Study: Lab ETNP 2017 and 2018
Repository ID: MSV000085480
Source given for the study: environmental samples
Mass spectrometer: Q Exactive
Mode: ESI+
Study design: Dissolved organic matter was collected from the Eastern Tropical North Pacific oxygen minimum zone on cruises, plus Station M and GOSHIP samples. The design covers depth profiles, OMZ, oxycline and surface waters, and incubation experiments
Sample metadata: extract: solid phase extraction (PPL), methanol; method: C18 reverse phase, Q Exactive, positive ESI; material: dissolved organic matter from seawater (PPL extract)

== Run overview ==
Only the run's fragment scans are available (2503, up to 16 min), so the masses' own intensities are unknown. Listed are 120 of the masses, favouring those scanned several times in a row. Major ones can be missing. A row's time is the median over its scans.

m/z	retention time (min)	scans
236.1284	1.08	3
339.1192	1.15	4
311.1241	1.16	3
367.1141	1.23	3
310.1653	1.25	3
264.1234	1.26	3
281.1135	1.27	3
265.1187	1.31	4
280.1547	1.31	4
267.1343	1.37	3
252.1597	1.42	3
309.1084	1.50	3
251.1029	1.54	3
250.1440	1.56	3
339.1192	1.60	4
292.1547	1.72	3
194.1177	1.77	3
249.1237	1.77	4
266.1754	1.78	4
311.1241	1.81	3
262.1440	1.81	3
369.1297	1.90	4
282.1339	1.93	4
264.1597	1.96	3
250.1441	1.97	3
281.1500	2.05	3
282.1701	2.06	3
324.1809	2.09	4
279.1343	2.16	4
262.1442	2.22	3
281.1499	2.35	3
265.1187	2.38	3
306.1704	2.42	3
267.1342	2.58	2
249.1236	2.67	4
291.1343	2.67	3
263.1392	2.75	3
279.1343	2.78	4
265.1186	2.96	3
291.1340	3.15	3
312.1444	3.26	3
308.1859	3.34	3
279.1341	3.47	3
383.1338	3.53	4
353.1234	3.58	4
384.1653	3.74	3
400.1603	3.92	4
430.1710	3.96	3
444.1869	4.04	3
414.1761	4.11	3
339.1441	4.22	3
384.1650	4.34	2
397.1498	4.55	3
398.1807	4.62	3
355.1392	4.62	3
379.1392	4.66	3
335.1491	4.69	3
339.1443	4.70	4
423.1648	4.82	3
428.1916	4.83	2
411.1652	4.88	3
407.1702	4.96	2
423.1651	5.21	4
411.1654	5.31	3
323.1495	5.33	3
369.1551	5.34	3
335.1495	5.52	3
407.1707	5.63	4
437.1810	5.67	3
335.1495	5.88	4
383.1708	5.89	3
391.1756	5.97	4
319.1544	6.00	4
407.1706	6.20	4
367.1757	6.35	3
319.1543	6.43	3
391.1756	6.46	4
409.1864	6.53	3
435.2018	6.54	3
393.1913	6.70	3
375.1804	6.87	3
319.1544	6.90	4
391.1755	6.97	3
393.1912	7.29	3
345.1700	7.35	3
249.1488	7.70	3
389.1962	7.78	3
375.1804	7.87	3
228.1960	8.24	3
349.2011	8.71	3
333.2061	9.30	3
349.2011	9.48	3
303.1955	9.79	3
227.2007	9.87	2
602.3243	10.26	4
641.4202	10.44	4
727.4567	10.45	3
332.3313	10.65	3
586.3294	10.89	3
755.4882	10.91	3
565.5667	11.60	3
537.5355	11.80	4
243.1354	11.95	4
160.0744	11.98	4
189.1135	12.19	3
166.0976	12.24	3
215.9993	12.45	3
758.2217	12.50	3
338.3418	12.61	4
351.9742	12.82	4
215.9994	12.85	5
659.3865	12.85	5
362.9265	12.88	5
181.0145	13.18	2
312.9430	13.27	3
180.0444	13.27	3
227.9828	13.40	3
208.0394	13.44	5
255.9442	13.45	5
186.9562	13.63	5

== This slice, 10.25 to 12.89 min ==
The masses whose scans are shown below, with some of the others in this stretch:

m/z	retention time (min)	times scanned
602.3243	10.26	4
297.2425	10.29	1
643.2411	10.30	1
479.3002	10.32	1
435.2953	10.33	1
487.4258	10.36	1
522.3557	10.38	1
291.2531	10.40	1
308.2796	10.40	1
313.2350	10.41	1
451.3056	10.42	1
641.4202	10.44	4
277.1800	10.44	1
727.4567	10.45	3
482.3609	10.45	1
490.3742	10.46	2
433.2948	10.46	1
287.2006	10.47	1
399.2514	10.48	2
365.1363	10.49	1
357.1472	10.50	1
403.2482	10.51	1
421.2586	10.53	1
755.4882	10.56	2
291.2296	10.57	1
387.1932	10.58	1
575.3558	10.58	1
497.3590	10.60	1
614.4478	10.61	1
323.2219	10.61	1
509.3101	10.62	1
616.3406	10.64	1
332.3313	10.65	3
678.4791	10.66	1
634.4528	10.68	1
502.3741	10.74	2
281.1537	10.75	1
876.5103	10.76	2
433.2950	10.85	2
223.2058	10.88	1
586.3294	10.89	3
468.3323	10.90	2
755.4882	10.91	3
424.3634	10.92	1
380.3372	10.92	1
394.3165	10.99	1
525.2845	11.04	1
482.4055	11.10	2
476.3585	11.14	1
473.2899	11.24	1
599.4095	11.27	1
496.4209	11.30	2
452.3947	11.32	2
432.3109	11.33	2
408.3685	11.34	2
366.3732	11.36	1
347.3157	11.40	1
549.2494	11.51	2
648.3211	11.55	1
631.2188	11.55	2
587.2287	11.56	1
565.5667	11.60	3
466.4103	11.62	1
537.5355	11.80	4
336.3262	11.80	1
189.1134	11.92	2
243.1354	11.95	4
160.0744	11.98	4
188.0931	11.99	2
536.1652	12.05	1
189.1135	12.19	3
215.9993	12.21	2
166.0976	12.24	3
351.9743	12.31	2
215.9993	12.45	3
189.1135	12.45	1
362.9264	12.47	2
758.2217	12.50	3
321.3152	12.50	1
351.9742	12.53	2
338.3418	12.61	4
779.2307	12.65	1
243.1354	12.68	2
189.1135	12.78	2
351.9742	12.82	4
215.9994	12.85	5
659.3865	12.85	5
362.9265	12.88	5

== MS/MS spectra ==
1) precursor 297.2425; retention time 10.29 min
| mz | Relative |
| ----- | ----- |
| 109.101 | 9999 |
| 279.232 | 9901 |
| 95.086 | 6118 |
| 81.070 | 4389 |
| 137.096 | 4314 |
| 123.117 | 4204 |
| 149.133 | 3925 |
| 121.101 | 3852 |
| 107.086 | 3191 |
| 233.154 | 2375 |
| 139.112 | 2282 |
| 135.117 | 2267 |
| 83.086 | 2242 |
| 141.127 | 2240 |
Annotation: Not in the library, but it fragments like 8-[3-oxo-2-[(E)-pent-2-enyl]cyclopenten-1-yl]octanoic acid (CCC=CCC1=C(CCCCCCCC(=O)O)CCC1=O) offset by +4.0313 = +H4. That gives C18H32O3 ([M+H]+). The link is tentative.
Assigned peaks: 81.070: C6H9+; 83.086: C6H11+; 95.086: C7H11+; 107.086: C8H11+ (C10H22O3 lost); 109.101: C8H13+ (C10H20O3 lost); 121.101: C9H13+ (C9H20O3 lost); 123.117: C9H15+ (C9H18O3 lost); 135.117: C10H15+ (C8H18O3 lost); 137.096: C9H13O+ (C9H20O2 lost); 139.112: C9H15O+ (C9H18O2 lost); 141.127: C9H17O+ (C9H16O2 lost); 149.133: C11H17+ (C7H16O3 lost); 279.232: C18H31O2+ (H2O lost)

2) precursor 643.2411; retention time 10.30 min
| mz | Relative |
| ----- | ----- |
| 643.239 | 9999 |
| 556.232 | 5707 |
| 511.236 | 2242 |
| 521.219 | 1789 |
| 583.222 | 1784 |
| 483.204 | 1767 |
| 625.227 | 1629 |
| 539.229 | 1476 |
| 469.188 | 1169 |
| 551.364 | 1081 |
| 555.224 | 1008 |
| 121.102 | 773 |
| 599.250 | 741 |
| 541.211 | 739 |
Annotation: Best ion formula, uncertain: C34H35N4O9+. Confidence 0.71.
Assigned peaks: 121.102: C9H13+; 469.188: C27H25N4O4+ (C7H10O5 lost); 483.204: C28H27N4O4+ (C6H8O5 lost); 541.211: C32H31NO7+•; 555.224: C31H31N4O6+ (C3H4O3 lost); 599.250: C33H35N4O7+ (CO2 lost); 643.239: C34H35N4O9+ (precursor)

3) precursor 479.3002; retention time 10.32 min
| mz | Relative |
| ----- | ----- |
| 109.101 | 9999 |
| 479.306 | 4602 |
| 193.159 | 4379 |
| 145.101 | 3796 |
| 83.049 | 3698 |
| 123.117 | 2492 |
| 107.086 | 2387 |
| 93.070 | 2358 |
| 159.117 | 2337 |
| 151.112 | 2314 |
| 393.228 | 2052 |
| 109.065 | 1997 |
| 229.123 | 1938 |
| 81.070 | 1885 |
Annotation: Ion formula C27H43O7+; adduct and structure open. Confidence 1.00.
Assigned peaks: 81.070: C6H9+; 83.049: C5H7O+; 93.070: C7H9+; 107.086: C8H11+; 109.065: C7H9O+; 109.101: C8H13+; 123.117: C9H15+; 151.112: C10H15O+; 159.117: C12H15+; 193.159: C13H21O+; 229.123: C15H17O2+; 393.228: C22H33O6+ (C5H10O lost); 479.306: C27H43O7+ (precursor)

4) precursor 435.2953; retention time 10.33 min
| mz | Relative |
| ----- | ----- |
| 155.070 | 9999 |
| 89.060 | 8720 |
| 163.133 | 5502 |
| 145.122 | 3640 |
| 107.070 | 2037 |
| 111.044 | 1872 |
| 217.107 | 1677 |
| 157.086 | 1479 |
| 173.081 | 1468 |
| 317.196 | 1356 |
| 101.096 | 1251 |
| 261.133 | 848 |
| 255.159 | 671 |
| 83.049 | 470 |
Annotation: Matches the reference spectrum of Bis[2-(2-butoxyethoxy)ethyl] hexandioate. Formula C22H42O8, ion [M+H]+, structure CCCCOCCOCCOC(=O)CCCCC(=O)OCCOCCOCCCC.
Assigned peaks: 83.049: C5H7O+; 89.060: C4H9O2+; 101.096: C6H13O+ (piece *CCOCCCC); 107.070: C4H11O3+; 111.044: C6H7O2+; 145.122: C8H17O2+ (piece *CCOCCOCCCC); 155.070: C8H11O3+; 157.086: C8H13O3+; 163.133: C8H19O3+ (piece *OCCOCCOCCCC); 173.081: C8H13O4+; 217.107: C10H17O5+; 261.133: C12H21O6+ (C10H22O2 lost); 317.196: C16H29O6+ (piece *CCOC(=O)CCCCC(=O)OCCOCCOCCCC)

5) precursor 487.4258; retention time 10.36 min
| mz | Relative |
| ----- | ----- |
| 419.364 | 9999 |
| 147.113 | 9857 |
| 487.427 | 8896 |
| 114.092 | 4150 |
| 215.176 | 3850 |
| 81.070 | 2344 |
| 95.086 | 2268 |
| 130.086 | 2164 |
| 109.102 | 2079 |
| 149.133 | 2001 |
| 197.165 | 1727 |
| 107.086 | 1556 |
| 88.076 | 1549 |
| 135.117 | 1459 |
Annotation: Best ion formula, uncertain: C31H55N2O2+. Confidence 0.89.
Assigned peaks: 81.070: C6H9+; 88.076: C4H10NO+; 95.086: C7H11+; 107.086: C8H11+; 109.102: C8H13+; 114.092: C6H12NO+; 130.086: C6H12NO2+; 135.117: C10H15+; 147.113: C6H15N2O2+; 149.133: C11H17+; 197.165: C11H21N2O+; 215.176: C11H23N2O2+; 419.364: C26H47N2O2+ (C5H8 lost); 487.427: C31H55N2O2+ (precursor)

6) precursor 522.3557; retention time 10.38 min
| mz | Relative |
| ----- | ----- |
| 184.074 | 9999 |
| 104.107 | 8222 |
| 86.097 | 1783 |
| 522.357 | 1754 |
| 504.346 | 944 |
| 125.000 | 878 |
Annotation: LPC 18:1, C26H52NO7P, [M+H]+; lysophosphatidylcholine by its class-specific fragments. Double-bond position and branching are not determined.
Assigned peaks: 86.097: C5H12N+; 104.107: C5H14NO+; 125.000: C2H6O4P+; 184.074: C5H15NO4P+; 504.346: C26H51NO6P+ (H2O lost); 522.357: C26H53NO7P+ (precursor)

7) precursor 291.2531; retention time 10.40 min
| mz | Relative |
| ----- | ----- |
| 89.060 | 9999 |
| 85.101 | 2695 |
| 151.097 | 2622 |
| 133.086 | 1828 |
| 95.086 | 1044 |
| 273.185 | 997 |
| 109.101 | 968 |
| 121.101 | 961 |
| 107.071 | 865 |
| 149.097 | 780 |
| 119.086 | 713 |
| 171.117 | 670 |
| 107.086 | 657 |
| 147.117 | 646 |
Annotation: Likely formula C16H34O4 ([M+H]+, ion C16H35O4+). This scan alone may not settle the call. Confidence 0.86.
Assigned peaks: 85.101: C6H13+; 95.086: C7H11+; 107.071: C4H11O3+ (C12H24O lost); 107.086: C8H11+; 109.101: C8H13+; 119.086: C9H11+; 121.101: C9H13+; 147.117: C11H15+; 151.097: C6H15O4+ (C10H20 lost)
Candidates for C16H34O4 [M+H]+, with the chance of each: 2-[2-(2-decoxyethoxy)ethoxy]ethanol, CCCCCCCCCCOCCOCCOCCO 36%; 2-[2-[2-(3-methylnonoxy)ethoxy]ethoxy]ethanol, CCCCCCC(C)CCOCCOCCOCCO 3%; something else 61%

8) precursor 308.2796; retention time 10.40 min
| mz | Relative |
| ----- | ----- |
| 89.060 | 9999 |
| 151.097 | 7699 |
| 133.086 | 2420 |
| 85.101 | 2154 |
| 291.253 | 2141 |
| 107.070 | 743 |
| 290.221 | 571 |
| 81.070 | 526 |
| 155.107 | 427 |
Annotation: Comes out with scan 7, and together they fit one molecule, C16H34O4, as [M+H]+ there and [M+NH4]+ here. [M+NH4]+ of C16H34O4; a weak lead is 2-[2-(2-decoxyethoxy)ethoxy]ethanol, CCCCCCCCCCOCCOCCOCCO or something close to it. Confidence 0.56. Likely class: Organooxygen compounds.
Assigned peaks: 81.070: C6H9+; 85.101: C6H13+; 107.070: C4H11O3+; 151.097: C6H15O4+ (C10H23N lost); 155.107: C9H15O2+; 291.253: C16H35O4+ (NH3 lost)

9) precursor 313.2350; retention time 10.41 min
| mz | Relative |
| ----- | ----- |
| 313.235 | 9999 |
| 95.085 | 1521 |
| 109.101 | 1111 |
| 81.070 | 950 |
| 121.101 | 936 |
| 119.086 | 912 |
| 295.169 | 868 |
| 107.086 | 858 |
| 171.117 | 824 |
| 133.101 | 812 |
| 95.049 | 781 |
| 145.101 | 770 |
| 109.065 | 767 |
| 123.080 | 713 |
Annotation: Appears at about the same time as scan 8, and together they fit one molecule, C16H34O4, as [M+NH4]+ there and [M+Na]+ here. So this ion is probably C16H34NaO4+.
Assigned peaks: 81.070: C6H9+; 95.049: C6H7O+; 95.085: C7H11+; 107.086: C8H11+; 109.065: C7H9O+; 109.101: C8H13+; 119.086: C9H11+; 121.101: C9H13+; 123.080: C8H11O+; 313.235: C16H34NaO4+ (precursor)

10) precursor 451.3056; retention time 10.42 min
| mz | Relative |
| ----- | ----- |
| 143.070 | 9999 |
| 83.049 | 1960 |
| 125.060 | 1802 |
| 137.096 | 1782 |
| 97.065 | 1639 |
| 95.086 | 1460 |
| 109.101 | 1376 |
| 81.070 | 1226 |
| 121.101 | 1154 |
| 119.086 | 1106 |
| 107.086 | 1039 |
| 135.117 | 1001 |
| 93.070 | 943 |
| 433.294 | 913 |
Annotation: Ion formula C26H43O6+; adduct and structure open. Confidence 0.97.
Assigned peaks: 81.070: C6H9+; 83.049: C5H7O+; 93.070: C7H9+; 95.086: C7H11+; 97.065: C6H9O+; 107.086: C8H11+; 109.101: C8H13+; 119.086: C9H11+; 121.101: C9H13+; 125.060: C7H9O2+; 135.117: C10H15+; 137.096: C9H13O+; 143.070: C7H11O3+; 433.294: C26H41O5+ (H2O lost)

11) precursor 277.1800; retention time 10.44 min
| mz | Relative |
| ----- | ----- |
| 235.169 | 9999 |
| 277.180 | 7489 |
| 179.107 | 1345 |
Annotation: Likely formula C17H24O3 ([M+H]+, ion C17H25O3+). Confidence 0.74.
Assigned peaks: 179.107: C11H15O2+ (C6H10O lost); 235.169: C15H23O2+ (C2H2O lost); 277.180: C17H25O3+ (precursor)
Candidates for C17H24O3 [M+H]+, with the chance of each: (3,6-ditert-butyl-2-formylphenyl) acetate, CC(=O)Oc1c(C(C)(C)C)ccc(C(C)(C)C)c1C=O 9%; (2,6-ditert-butyl-4-formylphenyl) acetate, CC(=O)Oc1c(C(C)(C)C)cc(C=O)cc1C(C)(C)C 4%; CC(=O)OC=C1C=C(C(C)(C)C)C(=O)C(C(C)(C)C)=C1 3%; something else 84%

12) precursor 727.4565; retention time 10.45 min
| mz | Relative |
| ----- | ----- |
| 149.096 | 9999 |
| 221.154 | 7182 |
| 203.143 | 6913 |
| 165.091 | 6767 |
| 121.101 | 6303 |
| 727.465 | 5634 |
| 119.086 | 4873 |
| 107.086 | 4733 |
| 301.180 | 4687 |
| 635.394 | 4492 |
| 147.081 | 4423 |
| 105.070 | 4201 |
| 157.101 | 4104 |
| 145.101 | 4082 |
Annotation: Candidate ion formulas, none certain: C46H63O7+, score 0.65; C39H68O10P+, score 0.10. Top candidate: [M+H]+ of C46H62O7. Assuming C46H63O7+: fragment formulas: 635.394 C39H55O7+, 301.180 C19H25O3+, 221.154 C14H21O2+, 203.143 C14H19O+, 165.091 C10H13O2+, 157.101 C12H13+, 149.096 C10H13O+, 147.081 C10H11O+, 121.101 C9H13+, 119.086 C9H11+, 107.086 C8H11+, 105.070 C8H9+.

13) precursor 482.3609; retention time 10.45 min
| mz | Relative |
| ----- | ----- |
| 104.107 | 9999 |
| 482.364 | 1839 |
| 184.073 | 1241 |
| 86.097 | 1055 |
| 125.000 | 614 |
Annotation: Likely the lipid LPC O-16:0 (C24H52NO6P, [M+H]+). Confidence 0.83.
Assigned peaks: 86.097: C5H12N+; 104.107: C5H14NO+; 125.000: C2H6O4P+; 184.073: C5H15NO4P+; 482.364: C24H53NO6P+ (precursor)

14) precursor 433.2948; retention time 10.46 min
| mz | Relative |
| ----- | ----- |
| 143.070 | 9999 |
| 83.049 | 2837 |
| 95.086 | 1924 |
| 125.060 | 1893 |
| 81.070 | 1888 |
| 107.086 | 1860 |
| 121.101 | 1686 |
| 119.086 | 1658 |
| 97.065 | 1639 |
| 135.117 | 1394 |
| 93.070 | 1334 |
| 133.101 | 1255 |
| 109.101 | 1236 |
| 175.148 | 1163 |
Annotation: Ion formula C26H41O5+; adduct and structure open. Confidence 1.00.
Assigned peaks: 81.070: C6H9+; 83.049: C5H7O+; 93.070: C7H9+; 95.086: C7H11+; 97.065: C6H9O+; 107.086: C8H11+; 109.101: C8H13+; 119.086: C9H11+; 121.101: C9H13+; 125.060: C7H9O2+; 135.117: C10H15+; 143.070: C7H11O3+; 175.148: C13H19+

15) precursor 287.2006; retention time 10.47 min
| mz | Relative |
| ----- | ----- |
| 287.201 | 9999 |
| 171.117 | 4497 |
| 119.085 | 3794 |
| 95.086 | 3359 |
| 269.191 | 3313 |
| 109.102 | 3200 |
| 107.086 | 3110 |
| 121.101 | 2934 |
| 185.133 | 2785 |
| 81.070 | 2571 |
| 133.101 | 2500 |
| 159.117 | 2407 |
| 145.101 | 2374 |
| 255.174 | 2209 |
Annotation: Ion formula C19H27O2+; adduct and structure open. Confidence 1.00.
Assigned peaks: 81.070: C6H9+; 95.086: C7H11+ (C12H16O2 lost); 107.086: C8H11+ (C11H16O2 lost); 109.102: C8H13+ (C11H14O2 lost); 119.085: C9H11+ (C10H16O2 lost); 121.101: C9H13+ (C10H14O2 lost); 159.117: C12H15+ (C7H12O2 lost); 171.117: C13H15+ (C6H12O2 lost); 185.133: C14H17+ (C5H10O2 lost); 255.174: C18H23O+ (CH4O lost); 269.191: C19H25O+ (H2O lost); 287.201: C19H27O2+ (precursor)

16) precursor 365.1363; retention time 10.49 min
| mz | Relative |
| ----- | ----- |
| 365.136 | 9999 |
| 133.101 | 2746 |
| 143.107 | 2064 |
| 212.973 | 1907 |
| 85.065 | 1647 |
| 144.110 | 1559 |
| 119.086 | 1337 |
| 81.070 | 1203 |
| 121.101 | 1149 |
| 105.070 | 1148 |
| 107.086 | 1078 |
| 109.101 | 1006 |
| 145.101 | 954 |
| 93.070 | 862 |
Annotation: Best ion formula, uncertain: C20H22NaO5+. This scan alone may not settle the call. Confidence 0.83.
Assigned peaks: 81.070: C6H9+; 85.065: C5H9O+; 93.070: C7H9+; 105.070: C8H9+; 107.086: C8H11+; 109.101: C8H13+; 119.086: C9H11+; 121.101: C9H13+; 143.107: C8H15O2+; 365.136: C20H22NaO5+ (precursor)

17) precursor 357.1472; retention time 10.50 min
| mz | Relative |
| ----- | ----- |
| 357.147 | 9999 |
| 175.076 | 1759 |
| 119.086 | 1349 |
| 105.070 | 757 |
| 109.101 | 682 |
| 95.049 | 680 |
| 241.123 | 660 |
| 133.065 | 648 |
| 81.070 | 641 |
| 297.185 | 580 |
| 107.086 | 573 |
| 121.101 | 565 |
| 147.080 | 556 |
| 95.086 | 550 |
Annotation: By mass alone: 121.101 C9H13+, 119.086 C9H11+, 109.101 C8H13+, 107.086 C8H11+, 105.070 C8H9+, 95.086 C7H11+, 95.049 C6H7O+, 81.070 C6H9+.

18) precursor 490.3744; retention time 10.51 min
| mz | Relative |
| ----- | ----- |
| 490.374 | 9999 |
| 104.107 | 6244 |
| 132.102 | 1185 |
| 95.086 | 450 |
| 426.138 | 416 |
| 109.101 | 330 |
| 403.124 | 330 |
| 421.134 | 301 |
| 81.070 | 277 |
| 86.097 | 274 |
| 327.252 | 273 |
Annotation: Likely LDGCC 16:0, CCCCCCCCCCCCCCCC(=O)OCC(O)COC(OCC[N+](C)(C)C)C(=O)[O-] or a close isomer (C26H51NO7, [M+H]+). Confidence 0.77.
Assigned peaks: 81.070: C6H9+; 86.097: C5H12N+; 95.086: C7H11+; 104.107: C5H14NO+; 109.101: C8H13+; 132.102: C6H14NO2+; 327.252: C19H35O4+ (C7H17NO3 lost); 490.374: C26H52NO7+ (precursor)

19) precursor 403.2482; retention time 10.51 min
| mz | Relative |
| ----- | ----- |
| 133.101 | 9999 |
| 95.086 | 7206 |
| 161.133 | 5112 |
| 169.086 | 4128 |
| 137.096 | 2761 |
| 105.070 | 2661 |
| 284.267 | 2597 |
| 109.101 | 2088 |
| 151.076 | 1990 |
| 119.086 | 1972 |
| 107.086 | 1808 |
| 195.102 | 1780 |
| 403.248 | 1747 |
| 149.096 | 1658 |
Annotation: Ion formula C24H35O5+; adduct and structure open. Confidence 1.00.
Assigned peaks: 95.086: C7H11+; 105.070: C8H9+; 107.086: C8H11+; 109.101: C8H13+; 119.086: C9H11+; 137.096: C9H13O+; 149.096: C10H13O+; 151.076: C9H11O2+; 161.133: C12H17+; 169.086: C9H13O3+; 195.102: C11H15O3+; 403.248: C24H35O5+ (precursor)

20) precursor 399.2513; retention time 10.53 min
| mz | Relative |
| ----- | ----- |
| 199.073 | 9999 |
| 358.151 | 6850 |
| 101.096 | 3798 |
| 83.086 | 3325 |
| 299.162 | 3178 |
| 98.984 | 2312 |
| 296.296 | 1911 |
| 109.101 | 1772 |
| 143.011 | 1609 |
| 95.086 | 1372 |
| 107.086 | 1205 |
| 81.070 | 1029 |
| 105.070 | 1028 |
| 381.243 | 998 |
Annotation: [M+H]+ of C18H39O7P, probably Tri(butoxyethyl)phosphate, CCCCOCCOP(=O)(OCCOCCCC)OCCOCCCC. Confidence 0.83. Likely class: Organic phosphoric acids and derivatives.
Assigned peaks: 81.070: C6H9+; 83.086: C6H11+; 95.086: C7H11+; 98.984: H4O4P+; 101.096: C6H13O+ (piece *CCOCCCC); 105.070: C8H9+; 107.086: C8H11+; 109.101: C8H13+; 143.011: C2H8O5P+; 199.073: C6H16O5P+; 299.162: C12H28O6P+ (piece *OP(=O)(OCCOCCCC)OCCOCCCC)
Candidates for C18H39O7P [M+H]+, with the chance of each: Tri(butoxyethyl)phosphate, CCCCOCCOP(=O)(OCCOCCCC)OCCOCCCC 83%; something else 17%

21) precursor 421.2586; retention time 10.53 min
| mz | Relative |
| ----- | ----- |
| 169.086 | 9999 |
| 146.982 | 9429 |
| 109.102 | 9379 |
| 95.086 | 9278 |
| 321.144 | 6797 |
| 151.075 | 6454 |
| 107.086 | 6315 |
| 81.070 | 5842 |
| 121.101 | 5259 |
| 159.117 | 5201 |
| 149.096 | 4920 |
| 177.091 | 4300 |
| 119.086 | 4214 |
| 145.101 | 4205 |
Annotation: Ion formula C24H37O6+; adduct and structure open. Confidence 1.00.
Assigned peaks: 81.070: C6H9+; 95.086: C7H11+; 107.086: C8H11+; 109.102: C8H13+; 119.086: C9H11+; 121.101: C9H13+; 149.096: C10H13O+; 151.075: C9H11O2+; 159.117: C12H15+; 169.086: C9H13O3+; 177.091: C11H13O2+

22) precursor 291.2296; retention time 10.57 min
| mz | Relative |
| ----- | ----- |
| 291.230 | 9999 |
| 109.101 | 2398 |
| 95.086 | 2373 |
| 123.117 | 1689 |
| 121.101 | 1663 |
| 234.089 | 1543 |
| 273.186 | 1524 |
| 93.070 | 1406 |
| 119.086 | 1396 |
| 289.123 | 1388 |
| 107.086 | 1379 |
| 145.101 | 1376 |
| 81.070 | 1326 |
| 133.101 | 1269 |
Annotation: Likely formula C17H32O2 ([M+Na]+, ion C17H32NaO2+). Another ion of the same compound would help confirm this. Confidence 0.83.
Assigned peaks: 81.070: C6H9+; 93.070: C7H9+; 95.086: C7H11+ (C10H21NaO2 lost); 107.086: C8H11+; 109.101: C8H13+ (C9H19NaO2 lost); 119.086: C9H11+; 121.101: C9H13+; 123.117: C9H15+ (C8H17NaO2 lost); 291.230: C17H32NaO2+ (precursor)

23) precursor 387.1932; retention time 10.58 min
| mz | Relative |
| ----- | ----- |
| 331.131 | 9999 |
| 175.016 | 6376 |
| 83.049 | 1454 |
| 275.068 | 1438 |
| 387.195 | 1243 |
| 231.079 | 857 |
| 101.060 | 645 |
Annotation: Best ion formula, uncertain: C21H27N2O5+. This scan alone may not settle the call.

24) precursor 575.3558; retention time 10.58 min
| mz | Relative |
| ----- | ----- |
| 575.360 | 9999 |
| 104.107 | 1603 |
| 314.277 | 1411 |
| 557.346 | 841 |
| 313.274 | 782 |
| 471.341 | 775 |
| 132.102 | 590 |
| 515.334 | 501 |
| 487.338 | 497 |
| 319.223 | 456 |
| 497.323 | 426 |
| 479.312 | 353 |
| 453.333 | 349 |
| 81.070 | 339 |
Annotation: Losses from the precursor: H2O to 557.346, C2H4O2 to 515.334. By mass alone: 132.102 C6H14NO2+, 104.107 C5H14NO+, 81.070 C6H9+. Possible markers: 104.107 (choline).

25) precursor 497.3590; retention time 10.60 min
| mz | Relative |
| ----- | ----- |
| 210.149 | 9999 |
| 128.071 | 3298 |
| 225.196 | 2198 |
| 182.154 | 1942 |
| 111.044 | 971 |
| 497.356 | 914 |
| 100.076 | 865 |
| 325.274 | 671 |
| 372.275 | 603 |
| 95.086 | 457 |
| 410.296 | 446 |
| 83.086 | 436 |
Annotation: Best ion formula, uncertain: C27H49N2O6+. Confidence 0.56.
Assigned peaks: 83.086: C6H11+; 95.086: C7H11+; 100.076: C5H10NO+; 111.044: C6H7O2+; 128.071: C6H10NO2+; 182.154: C11H20NO+; 210.149: C12H20NO2+; 225.196: C13H25N2O+; 325.274: C20H37O3+ (C7H12N2O3 lost); 372.275: C20H38NO5+ (C7H11NO lost); 497.356: C27H49N2O6+ (precursor)

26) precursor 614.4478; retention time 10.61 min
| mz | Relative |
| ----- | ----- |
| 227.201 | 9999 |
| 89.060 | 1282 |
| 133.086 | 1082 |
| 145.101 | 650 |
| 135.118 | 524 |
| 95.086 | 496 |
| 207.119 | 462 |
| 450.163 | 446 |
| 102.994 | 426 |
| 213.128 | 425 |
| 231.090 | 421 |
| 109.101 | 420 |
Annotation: Likely CCCCCCCCCCCC(=O)OCCOCCOCCOCCOCCOCCOCCOCCOCCO or a close isomer (C30H60O11, [M+NH4]+). Confidence 0.70. Likely class: Fatty Acyls.
Assigned peaks: 89.060: C4H9O2+; 95.086: C7H11+; 109.101: C8H13+; 135.118: C10H15+; 213.128: C15H17O+; 227.201: C14H27O2+

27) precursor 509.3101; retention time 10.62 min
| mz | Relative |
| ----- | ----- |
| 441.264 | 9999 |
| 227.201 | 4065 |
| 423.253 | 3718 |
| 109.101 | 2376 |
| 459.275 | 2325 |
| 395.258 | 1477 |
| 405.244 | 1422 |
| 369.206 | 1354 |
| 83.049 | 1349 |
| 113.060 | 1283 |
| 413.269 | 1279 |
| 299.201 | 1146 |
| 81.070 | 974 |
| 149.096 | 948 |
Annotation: Likely formula C28H44O8 ([M+H]+, ion C28H45O8+). Confidence 0.94.
Assigned peaks: 81.070: C6H9+; 83.049: C5H7O+; 109.101: C8H13+; 113.060: C6H9O2+; 149.096: C10H13O+; 227.201: C14H27O2+; 299.201: C20H27O2+; 395.258: C26H35O3+; 413.269: C26H37O4+; 423.253: C27H35O4+; 441.264: C27H37O5+; 459.275: C27H39O6+

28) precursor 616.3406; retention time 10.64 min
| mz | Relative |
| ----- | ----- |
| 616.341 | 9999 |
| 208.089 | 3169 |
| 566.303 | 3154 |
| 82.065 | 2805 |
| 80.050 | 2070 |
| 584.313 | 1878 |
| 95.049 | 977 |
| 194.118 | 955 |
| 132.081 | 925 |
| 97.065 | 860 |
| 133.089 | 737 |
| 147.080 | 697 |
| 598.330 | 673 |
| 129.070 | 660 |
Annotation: Candidate ion formulas, none certain: C34H51NO7P+, score 0.82. Top candidate: [M+H]+ of C34H50NO7P. Assuming C34H51NO7P+: peaks explained: 598.330 C34H49NO6P+, 584.313 C33H47NO6P+, 566.303 C33H45NO5P+, 194.118 C11H16NO2+, 147.080 C10H11O+, 132.081 C9H10N+, 129.070 C10H9+, 97.065 C6H9O+, 95.049 C6H7O+, 82.065 C5H8N+, 80.050 C5H6N+. Losses from the precursor: H2O to 598.330, CH4O to 584.313.

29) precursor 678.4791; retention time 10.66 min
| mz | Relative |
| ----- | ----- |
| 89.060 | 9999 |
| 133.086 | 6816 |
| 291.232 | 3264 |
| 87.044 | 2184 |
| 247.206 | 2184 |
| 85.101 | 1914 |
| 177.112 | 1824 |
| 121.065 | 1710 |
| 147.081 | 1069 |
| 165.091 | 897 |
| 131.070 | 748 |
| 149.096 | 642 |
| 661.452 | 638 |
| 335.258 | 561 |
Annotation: [M+NH4]+ of C35H64O11; a weak lead is CCCCCCCCCc1ccc(OCCOCCOCCOCCOCCOCCOCCOCCOCCOCCO)cc1 or something close to it. Confidence 0.52. Likely class: Phenol ethers.
Assigned peaks: 85.101: C6H13+; 87.044: C4H7O2+; 89.060: C4H9O2+; 121.065: C8H9O+; 131.070: C6H11O3+; 147.081: C10H11O+; 149.096: C10H13O+; 165.091: C10H13O2+; 177.112: C8H17O4+; 247.206: C17H27O+; 291.232: C19H31O2+; 335.258: C21H35O3+; 661.452: C35H65O11+ (NH3 lost)
Candidates for C35H64O11 [M+NH4]+, with the chance of each: CCCCCCCCCc1ccc(OCCOCCOCCOCCOCCOCCOCCOCCOCCOCCO)cc1 18%; CCCCCCC(C)(C)c1ccc(OCCOCCOCCOCCOCCOCCOCCOCCOCCOCCO)cc1 14%; CC(C)CC(C)CC(C)c1ccc(OCCOCCOCCOCCOCCOCCOCCOCCOCCOCCO)cc1 6%; something else 62%

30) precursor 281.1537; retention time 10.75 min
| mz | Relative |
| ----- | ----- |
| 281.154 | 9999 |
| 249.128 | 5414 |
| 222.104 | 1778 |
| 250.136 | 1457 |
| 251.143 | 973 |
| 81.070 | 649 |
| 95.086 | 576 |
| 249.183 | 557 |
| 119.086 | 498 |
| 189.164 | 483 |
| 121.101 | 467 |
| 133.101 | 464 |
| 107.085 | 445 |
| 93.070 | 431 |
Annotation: Ion formula C19H21O2+; adduct and structure open. Confidence 0.99.
Assigned peaks: 81.070: C6H9+; 93.070: C7H9+ (C12H12O2 lost); 95.086: C7H11+ (C12H10O2 lost); 107.085: C8H11+ (C11H10O2 lost); 119.086: C9H11+ (C10H10O2 lost); 121.101: C9H13+ (C10H8O2 lost); 222.104: C16H14O+•; 249.128: C18H17O+ (CH4O lost); 250.136: C18H18O+•; 251.143: C18H19O+ (CH2O lost); 281.154: C19H21O2+ (precursor)

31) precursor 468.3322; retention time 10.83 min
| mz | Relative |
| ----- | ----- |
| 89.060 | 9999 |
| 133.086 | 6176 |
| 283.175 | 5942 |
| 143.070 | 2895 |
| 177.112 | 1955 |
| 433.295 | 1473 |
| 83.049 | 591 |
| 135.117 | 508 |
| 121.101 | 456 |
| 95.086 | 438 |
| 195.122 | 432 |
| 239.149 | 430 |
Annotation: Likely formula C26H42O6 ([M+NH4]+, ion C26H46NO6+). Confidence 0.88.
Assigned peaks: 83.049: C5H7O+; 95.086: C7H11+; 121.101: C9H13+; 135.117: C10H15+; 143.070: C7H11O3+; 195.122: C8H19O5+; 239.149: C10H23O6+; 433.295: C26H41O5+ (H2O + NH3 lost)

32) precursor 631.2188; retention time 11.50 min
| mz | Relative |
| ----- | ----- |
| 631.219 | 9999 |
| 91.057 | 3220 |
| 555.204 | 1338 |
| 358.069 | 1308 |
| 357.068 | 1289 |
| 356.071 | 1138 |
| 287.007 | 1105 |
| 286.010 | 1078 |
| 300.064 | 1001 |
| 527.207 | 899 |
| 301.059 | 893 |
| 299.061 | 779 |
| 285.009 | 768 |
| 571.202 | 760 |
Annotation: Likely formula C36H30N4O7 ([M+H]+, ion C36H31N4O7+). Confidence 0.87. Likely class: Tetrapyrroles and derivatives. This scan alone may not settle the call.
Assigned peaks: 301.059: C15H11NO6+•; 555.204: C34H27N4O4+ (C2H4O3 lost); 631.219: C36H31N4O7+ (precursor)
Candidates for C36H30N4O7 [M+H]+, with the chance of each: C=CC1=C(C(=O)OC)c2cc3[nH]c(cc4nc(c5c6[nH]c(cc1n2)c(C)c6C(=O)C5C(=O)OC)C(C=CC(=O)O)=C4C)c(C)c3C=C 19%; C=CC1=C(C(=O)OC)c2cc3[nH]c(cc4nc(c5c6[nH]c(cc1n2)c(C)c6C(=O)C5C(=O)O)C(C=CC(=O)OC)=C4C)c(C)c3C=C (in silico) 7%; C=CC1=C(C)C2=CC3=NC(=C4C5=NC(=C(C)C5=C(O)C4C(=O)OC)C=c4[nH]c(c(CC(=O)O)c4C=C)=CC1=N2)C(C=CC(=O)O)=C3C 3%; something else 71%

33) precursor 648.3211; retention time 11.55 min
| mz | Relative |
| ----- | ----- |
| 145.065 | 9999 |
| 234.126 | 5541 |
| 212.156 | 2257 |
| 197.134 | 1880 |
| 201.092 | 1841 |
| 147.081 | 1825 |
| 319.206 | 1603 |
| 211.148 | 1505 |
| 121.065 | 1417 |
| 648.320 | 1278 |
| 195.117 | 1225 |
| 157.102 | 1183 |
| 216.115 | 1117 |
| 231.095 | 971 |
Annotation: By mass alone: 157.102 C12H13+, 121.065 C8H9O+.

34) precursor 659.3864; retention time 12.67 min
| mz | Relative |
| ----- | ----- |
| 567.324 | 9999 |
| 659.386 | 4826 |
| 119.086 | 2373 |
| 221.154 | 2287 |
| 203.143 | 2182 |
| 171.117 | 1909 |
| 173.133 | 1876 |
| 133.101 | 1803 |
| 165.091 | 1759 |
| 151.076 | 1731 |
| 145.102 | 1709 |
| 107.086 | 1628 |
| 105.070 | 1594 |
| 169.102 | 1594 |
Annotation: Candidate ion formulas, none certain: C41H56O5P+, score 0.25; C31H55N4O11+, score 0.19. By mass alone: 173.133 C13H17+, 171.117 C13H15+, 169.102 C13H13+, 165.091 C10H13O2+, 151.076 C9H11O2+, 119.086 C9H11+, 107.086 C8H11+, 105.070 C8H9+.

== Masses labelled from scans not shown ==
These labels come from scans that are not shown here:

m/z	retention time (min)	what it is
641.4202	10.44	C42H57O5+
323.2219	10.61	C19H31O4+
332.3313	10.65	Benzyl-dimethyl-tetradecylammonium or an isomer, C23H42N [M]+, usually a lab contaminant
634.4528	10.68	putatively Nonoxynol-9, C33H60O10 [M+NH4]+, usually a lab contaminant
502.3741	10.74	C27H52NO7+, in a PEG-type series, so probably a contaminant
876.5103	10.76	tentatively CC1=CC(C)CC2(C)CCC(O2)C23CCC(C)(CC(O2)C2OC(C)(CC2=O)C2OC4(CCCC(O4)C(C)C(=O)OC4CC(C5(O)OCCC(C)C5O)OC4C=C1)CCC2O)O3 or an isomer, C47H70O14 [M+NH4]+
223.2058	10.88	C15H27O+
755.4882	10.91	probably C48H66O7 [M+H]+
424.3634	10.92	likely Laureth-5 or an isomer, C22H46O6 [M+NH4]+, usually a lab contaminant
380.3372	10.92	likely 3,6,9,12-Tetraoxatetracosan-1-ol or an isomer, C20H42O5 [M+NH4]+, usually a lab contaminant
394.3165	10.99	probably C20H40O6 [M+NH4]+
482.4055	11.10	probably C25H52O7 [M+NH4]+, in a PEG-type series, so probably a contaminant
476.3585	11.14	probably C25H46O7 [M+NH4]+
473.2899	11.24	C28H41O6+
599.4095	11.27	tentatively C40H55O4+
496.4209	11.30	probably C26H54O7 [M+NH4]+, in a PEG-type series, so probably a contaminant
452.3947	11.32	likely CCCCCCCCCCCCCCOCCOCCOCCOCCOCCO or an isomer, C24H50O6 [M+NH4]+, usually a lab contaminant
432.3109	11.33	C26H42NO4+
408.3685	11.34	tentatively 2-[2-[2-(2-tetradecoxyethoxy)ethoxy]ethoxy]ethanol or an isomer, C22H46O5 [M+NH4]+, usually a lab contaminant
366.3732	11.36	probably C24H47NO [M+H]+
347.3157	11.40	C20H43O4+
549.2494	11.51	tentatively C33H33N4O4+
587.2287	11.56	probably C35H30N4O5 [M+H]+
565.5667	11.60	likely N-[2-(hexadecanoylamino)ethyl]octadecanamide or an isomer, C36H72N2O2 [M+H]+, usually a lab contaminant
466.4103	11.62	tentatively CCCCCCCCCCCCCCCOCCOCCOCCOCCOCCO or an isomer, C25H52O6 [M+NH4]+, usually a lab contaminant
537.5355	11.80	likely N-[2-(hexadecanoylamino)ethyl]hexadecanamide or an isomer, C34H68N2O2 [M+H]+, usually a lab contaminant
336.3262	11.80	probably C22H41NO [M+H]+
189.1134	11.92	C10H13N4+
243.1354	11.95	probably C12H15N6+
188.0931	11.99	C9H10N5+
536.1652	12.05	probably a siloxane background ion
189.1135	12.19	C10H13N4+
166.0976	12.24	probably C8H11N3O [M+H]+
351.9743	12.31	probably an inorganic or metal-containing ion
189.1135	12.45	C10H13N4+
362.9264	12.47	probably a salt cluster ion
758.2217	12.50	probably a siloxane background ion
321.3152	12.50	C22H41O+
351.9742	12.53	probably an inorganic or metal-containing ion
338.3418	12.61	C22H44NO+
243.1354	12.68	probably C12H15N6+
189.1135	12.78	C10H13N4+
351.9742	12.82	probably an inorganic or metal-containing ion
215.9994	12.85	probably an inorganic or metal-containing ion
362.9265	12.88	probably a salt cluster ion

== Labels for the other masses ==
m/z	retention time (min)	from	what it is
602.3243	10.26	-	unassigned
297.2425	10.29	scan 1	probably C18H32O3 [M+H]+
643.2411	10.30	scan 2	tentatively C34H35N4O9+
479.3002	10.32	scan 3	C27H43O7+
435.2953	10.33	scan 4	putatively Bis[2-(2-butoxyethoxy)ethyl] hexandioate, C22H42O8 [M+H]+, usually a lab contaminant
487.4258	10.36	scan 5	tentatively C31H55N2O2+
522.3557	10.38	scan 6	LPC 18:1, C26H52NO7P [M+H]+
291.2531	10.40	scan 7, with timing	probably [M+H]+ of the molecule that gives 308.2796 (tentatively 2-[2-(2-decoxyethoxy)ethoxy]ethanol or an isomer), usually a lab contaminant
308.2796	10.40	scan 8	tentatively 2-[2-(2-decoxyethoxy)ethoxy]ethanol or an isomer, C16H34O4 [M+NH4]+, usually a lab contaminant
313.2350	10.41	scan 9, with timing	probably [M+Na]+ of the molecule that gives 308.2796 (tentatively 2-[2-(2-decoxyethoxy)ethoxy]ethanol or an isomer), usually a lab contaminant
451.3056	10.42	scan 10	C26H43O6+
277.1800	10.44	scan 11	probably C17H24O3 [M+H]+
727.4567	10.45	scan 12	unassigned
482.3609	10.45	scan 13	likely LPC O-16:0, C24H52NO6P [M+H]+
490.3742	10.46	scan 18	likely LDGCC 16:0 or an isomer, C26H51NO7 [M+H]+
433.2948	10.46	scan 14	C26H41O5+
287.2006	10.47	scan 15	C19H27O2+
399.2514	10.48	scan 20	likely Tri(butoxyethyl)phosphate, C18H39O7P [M+H]+, usually a lab contaminant
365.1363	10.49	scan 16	tentatively C20H22NaO5+
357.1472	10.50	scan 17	unassigned
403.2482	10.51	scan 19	C24H35O5+
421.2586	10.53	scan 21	C24H37O6+
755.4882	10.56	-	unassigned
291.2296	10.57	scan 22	probably C17H32O2 [M+Na]+
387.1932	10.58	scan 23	tentatively C21H27N2O5+
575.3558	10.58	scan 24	unassigned
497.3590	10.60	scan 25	tentatively C27H49N2O6+
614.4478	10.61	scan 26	likely CCCCCCCCCCCC(=O)OCCOCCOCCOCCOCCOCCOCCOCCOCCO or an isomer, C30H60O11 [M+NH4]+, usually a lab contaminant
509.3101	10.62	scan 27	probably C28H44O8 [M+H]+
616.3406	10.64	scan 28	unassigned
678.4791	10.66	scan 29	tentatively CCCCCCCCCc1ccc(OCCOCCOCCOCCOCCOCCOCCOCCOCCOCCO)cc1 or an isomer, C35H64O11 [M+NH4]+, usually a lab contaminant
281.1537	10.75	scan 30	C19H21O2+
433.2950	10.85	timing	probably [M+H-H2O]+ of the molecule that gives 468.3323 (C26H42O6)
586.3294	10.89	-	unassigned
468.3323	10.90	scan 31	probably C26H42O6 [M+NH4]+
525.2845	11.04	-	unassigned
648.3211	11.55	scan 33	unassigned
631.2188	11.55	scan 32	probably C36H30N4O7 [M+H]+
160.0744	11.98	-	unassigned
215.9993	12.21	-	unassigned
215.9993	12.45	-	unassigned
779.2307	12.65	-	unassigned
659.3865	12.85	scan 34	unassigned

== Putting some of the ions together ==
- At 10.40 min, 3 masses probably come from one molecule, tentatively 2-[2-(2-decoxyethoxy)ethoxy]ethanol or an isomer (C16H34O4), usually a lab contaminant: 308.2796 [M+NH4]+, 291.2531 [M+H]+ and 313.2350 [M+Na]+.
- At 10.90 min, 2 masses probably come from one molecule, C26H42O6: 468.3323 [M+NH4]+ and 433.2950 [M+H-H2O]+.